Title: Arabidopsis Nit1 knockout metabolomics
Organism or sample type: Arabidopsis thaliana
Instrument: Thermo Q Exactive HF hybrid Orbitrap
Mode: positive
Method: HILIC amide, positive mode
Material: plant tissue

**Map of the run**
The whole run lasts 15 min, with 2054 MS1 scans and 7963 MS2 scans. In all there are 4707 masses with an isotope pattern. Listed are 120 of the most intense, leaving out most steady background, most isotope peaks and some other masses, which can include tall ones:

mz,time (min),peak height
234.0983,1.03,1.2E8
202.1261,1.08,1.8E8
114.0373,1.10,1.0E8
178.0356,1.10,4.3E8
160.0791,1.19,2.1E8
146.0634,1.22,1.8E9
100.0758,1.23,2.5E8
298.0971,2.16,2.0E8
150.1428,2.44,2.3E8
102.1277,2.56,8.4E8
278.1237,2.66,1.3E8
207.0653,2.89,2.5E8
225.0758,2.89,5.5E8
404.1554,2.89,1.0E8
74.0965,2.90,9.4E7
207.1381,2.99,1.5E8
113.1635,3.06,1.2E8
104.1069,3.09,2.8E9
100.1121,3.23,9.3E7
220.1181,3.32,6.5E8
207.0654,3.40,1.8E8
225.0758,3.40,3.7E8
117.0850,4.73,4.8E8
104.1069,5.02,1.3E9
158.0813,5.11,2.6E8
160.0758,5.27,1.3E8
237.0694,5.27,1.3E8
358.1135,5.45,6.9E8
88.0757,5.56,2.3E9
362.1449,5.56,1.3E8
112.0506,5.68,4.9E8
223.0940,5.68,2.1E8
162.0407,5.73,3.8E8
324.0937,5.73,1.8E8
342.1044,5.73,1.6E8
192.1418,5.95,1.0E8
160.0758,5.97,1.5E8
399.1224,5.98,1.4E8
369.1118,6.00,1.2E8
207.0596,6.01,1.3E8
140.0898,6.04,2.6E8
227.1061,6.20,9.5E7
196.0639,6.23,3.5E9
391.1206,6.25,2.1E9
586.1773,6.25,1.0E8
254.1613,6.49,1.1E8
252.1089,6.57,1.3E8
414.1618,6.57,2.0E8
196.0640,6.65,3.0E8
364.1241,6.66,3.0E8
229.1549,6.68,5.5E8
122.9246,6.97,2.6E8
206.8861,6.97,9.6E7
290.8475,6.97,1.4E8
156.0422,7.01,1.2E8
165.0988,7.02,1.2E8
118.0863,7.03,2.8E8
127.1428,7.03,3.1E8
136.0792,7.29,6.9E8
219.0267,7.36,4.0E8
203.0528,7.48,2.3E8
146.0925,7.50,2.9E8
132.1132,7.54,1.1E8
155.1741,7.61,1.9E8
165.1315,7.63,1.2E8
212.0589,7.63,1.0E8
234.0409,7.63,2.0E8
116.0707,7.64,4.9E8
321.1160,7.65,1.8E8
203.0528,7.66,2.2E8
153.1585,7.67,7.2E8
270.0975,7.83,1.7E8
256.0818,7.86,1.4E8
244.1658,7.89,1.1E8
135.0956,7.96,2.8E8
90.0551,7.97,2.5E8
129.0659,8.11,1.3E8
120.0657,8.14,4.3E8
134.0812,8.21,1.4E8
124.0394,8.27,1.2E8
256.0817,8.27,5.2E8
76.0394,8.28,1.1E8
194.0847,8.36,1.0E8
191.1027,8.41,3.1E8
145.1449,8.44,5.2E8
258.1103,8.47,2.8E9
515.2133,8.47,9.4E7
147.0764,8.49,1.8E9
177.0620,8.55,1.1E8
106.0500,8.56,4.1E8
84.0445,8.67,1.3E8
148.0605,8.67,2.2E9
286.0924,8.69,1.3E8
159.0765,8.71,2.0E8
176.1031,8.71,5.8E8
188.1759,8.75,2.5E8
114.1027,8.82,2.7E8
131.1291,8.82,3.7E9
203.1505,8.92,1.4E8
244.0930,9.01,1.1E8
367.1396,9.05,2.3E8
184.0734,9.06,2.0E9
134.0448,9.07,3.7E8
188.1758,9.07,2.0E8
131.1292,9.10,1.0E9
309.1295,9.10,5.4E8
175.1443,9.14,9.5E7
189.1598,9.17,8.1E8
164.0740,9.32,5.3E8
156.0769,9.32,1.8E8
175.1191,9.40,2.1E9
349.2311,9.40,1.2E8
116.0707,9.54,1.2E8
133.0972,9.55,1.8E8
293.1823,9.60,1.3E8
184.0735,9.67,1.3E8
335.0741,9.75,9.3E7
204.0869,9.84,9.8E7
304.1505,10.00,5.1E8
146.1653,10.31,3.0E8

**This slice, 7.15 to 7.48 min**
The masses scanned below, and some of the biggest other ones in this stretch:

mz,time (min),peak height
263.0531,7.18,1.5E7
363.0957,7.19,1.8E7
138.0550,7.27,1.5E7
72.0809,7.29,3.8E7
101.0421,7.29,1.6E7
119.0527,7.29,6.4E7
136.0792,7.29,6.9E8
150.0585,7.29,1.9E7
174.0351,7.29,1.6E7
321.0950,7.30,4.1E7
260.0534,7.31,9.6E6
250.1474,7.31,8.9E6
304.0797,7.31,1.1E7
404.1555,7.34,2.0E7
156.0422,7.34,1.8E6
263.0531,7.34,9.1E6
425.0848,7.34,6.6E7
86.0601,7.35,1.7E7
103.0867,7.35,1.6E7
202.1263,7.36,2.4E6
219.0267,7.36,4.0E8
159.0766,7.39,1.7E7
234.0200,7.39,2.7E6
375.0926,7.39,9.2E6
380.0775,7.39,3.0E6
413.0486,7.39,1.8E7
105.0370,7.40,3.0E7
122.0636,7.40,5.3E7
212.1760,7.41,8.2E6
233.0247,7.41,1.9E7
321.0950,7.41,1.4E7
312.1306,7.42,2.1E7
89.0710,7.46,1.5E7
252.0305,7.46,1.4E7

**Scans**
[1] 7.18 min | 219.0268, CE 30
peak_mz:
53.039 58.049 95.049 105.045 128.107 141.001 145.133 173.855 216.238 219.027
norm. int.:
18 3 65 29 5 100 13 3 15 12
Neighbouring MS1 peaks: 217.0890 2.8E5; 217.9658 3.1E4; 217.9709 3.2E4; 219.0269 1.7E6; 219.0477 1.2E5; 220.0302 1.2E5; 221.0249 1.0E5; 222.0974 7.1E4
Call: By mass alone: 95.049 C6H7O+, 53.039 C4H5+. No formula scored well. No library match.

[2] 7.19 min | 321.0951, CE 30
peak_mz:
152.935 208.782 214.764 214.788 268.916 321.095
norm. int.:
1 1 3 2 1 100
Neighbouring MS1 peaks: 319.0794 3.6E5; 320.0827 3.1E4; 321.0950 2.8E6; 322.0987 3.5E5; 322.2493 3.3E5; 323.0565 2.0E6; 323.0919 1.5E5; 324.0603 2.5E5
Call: Best ion formula, uncertain: C11H22KO8+. This ion alone may not settle the call.

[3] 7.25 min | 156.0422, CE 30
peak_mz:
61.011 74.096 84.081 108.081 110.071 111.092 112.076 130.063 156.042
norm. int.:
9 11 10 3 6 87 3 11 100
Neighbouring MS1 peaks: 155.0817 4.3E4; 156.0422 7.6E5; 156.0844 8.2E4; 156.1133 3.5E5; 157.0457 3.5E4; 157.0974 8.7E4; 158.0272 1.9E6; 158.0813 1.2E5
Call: No formula scored well. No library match.

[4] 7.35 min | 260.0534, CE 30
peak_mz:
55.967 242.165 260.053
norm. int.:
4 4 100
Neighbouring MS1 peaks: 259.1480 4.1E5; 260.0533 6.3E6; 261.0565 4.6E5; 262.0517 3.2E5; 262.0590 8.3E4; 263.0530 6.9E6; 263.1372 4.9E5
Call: Best ion formula, uncertain: C6H15NO8P+. This scan alone may not settle the call.

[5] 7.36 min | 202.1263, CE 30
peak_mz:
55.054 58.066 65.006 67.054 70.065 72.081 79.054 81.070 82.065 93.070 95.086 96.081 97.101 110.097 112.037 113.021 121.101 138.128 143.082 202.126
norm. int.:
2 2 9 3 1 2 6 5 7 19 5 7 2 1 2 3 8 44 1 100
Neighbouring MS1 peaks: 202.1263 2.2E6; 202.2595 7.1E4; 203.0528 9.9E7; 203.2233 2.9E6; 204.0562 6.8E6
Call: Tentative: 9-methanesulfinylnonanenitrile (C10H19NOS, [M+H]+), C(#N)CCCCCCCCS(C)=O, or a close isomer. Belongs to Organosulfur compounds / Sulfoxides.
Peak formulas, by exact mass:
- 79.054 C6H7+
- 81.070 C6H9+ (loss of C4H11NOS)
- 82.065 C5H8N+ (loss of C5H12OS)
- 93.070 C7H9+
- 95.086 C7H11+ (loss of C3H9NOS)
- 96.081 C6H10N+ (loss of C4H10OS)
- 121.101 C9H13+
- 138.128 C9H16N+ (loss of CH4OS)
- 202.126 precursor

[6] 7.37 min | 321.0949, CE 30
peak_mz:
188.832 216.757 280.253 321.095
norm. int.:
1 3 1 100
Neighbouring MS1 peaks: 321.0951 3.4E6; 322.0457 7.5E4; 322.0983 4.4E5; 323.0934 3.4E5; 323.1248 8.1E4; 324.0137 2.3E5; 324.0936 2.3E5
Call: Best ion formula, uncertain: C11H22KO8+. This ion alone may not settle the call.

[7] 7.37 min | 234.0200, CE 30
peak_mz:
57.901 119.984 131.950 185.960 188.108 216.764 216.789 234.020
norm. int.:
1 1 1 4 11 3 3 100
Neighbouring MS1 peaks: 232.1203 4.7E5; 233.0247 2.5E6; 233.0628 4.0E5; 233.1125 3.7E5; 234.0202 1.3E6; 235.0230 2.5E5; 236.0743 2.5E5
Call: Reads as inorganic or metal-containing ion.

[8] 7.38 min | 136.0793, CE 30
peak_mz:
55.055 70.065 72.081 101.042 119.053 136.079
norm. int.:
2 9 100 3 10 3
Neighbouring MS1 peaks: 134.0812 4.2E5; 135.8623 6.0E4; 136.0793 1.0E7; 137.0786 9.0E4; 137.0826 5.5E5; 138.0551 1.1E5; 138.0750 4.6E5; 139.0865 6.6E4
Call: Ion formula C5H14NOS+; adduct and structure open.
Peak formulas, by exact mass:
- 70.065 C4H8N+
- 72.081 C4H10N+ (loss of CH4OS)
- 119.053 C5H11OS+ (loss of NH3)
- 136.079 precursor

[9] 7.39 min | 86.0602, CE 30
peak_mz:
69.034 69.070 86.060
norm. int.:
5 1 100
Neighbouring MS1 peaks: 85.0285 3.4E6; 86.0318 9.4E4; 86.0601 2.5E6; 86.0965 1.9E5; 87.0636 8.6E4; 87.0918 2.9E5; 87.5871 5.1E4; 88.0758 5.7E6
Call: Ion formula C4H8NO+; adduct and structure open.
Peak formulas, by exact mass:
- 69.034 C4H5O+ (loss of NH3)
- 86.060 precursor

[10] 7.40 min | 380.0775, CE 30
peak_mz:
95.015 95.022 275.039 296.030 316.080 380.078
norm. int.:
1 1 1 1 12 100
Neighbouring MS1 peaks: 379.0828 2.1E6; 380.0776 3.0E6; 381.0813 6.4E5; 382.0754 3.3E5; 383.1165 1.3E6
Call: No formula scored well. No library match.

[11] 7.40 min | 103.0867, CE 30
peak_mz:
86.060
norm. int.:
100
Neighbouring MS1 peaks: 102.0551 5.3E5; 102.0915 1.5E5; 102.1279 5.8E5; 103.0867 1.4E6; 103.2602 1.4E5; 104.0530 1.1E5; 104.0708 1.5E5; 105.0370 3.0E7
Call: Ion formula C4H11N2O+; adduct and structure open.
Peak formulas, by exact mass:
- 86.060 C4H8NO+ (loss of NH3)
Structure candidates for C4H10N2O [M+H]+, most likely first:
- N-(2-Aminoethyl)acetamide, CC(=O)NCCN 0.28
- Gabamide, NCCCC(N)=O 0.14
- other 0.58

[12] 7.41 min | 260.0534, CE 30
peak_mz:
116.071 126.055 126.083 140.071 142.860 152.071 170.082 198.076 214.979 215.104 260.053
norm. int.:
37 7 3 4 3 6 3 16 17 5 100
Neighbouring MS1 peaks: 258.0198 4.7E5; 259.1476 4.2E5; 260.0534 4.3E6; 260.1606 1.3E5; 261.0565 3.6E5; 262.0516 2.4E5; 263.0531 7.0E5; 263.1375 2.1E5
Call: Best ion formula, uncertain: C6H15NO8P+. This scan alone may not settle the call.

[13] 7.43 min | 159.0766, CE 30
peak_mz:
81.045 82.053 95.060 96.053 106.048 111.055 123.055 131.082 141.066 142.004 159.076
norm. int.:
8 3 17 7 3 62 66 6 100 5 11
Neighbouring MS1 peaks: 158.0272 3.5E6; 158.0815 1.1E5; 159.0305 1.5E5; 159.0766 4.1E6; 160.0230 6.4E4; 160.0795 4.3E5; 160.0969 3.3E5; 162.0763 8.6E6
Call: Likely 1-(1H-imidazol-4-yl)propane-1,2,3-triol, OCC(O)C(O)c1c[nH]cn1 (C6H10N2O3, [M+H]+). Likely class: Azoles.
Peak formulas, by exact mass:
- 81.045 C4H5N2+ (loss of C2H6O3)
- 95.060 C5H7N2+ (loss of CH2O2 + H2O)
- 111.055 C5H7N2O+ (loss of CH4O2)
- 123.055 C6H7N2O+ (loss of 2 H2O)
- 131.082 C5H11N2O2+ (loss of CO)
- 141.066 C6H9N2O2+ (loss of H2O)
- 159.076 precursor
Structure candidates for C6H10N2O3 [M+H]+, most likely first:
- 1-(1H-imidazol-4-yl)propane-1,2,3-triol, OCC(O)C(O)c1c[nH]cn1 0.75
- other 0.25

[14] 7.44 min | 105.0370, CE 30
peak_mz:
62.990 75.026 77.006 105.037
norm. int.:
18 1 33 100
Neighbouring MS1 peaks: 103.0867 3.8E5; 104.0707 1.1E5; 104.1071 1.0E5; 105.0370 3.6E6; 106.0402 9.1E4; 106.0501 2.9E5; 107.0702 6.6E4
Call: Likely formula C4H8OS ([M+H]+, ion C4H9OS+).
Peak formulas, by exact mass:
- 62.990 CH3OS+ (loss of C3H6)
- 77.006 C2H5OS+ (loss of C2H4)
- 105.037 precursor
Structure candidates for C4H8OS [M+H]+, most likely first:
- tetrahydrothiophene 1-oxide, O=S1CCCC1 0.38
- other 0.62

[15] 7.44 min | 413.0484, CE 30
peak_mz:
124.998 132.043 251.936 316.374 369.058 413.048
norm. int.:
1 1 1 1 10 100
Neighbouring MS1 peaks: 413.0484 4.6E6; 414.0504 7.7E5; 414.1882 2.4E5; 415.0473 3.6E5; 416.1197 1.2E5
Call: Best ion formula, uncertain: C18H14NaO10+. This scan alone may not settle the call.
Peak formulas, by exact mass:
- 369.058 C17H14NaO8+ (loss of CO2)
- 413.048 precursor

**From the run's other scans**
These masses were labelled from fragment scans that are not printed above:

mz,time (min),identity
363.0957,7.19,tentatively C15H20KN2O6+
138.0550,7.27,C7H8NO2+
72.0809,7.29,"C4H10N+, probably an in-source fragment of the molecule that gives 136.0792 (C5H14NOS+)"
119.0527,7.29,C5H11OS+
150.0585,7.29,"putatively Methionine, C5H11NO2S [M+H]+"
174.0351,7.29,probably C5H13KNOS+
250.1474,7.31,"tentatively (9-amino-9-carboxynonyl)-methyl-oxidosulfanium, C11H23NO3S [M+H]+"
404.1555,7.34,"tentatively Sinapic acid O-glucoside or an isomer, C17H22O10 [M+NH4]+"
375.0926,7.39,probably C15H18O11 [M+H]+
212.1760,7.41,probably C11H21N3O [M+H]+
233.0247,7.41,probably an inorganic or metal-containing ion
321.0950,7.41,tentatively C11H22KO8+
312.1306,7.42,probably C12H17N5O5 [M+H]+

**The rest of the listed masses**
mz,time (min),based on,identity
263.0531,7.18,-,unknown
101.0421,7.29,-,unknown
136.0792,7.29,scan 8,C5H14NOS+
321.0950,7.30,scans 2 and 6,tentatively C11H22KO8+
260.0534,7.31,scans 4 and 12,tentatively C6H15NO8P+
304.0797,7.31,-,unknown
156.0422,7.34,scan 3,unknown
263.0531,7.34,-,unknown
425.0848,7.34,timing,probably [M+K]+ of the molecule that gives 404.1555 (tentatively Sinapic acid O-glucoside or an isomer)
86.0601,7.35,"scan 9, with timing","C4H8NO+, probably an in-source fragment of the molecule that gives 103.0867 (C4H11N2O+)"
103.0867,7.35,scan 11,C4H11N2O+
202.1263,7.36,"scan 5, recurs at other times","tentatively 9-methanesulfinylnonanenitrile or an isomer, C10H19NOS [M+H]+ (perhaps background, or a peak's tail)"
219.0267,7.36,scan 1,unknown
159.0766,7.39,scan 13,"likely 1-(1H-imidazol-4-yl)propane-1,2,3-triol, C6H10N2O3 [M+H]+"
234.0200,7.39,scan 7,probably an inorganic or metal-containing ion
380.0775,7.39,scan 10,unknown
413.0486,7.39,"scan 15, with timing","tentatively C18H14NaO10+, though it may just be [M+K]+ of the molecule that gives 375.0926 (C15H18O11)"
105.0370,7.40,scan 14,probably C4H8OS [M+H]+
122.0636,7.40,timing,probably [M+NH4]+ of the molecule that gives 105.0370 (C4H8OS)
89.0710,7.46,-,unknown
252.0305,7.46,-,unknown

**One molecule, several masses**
- At 7.34 min, 2 masses probably come from one molecule, tentatively Sinapic acid O-glucoside or an isomer (C17H22O10): 404.1555 [M+NH4]+ and 425.0848 [M+K]+.
- At 7.40 min, 2 masses probably come from one molecule, C4H8OS: 105.0370 [M+H]+ and 122.0636 [M+NH4]+.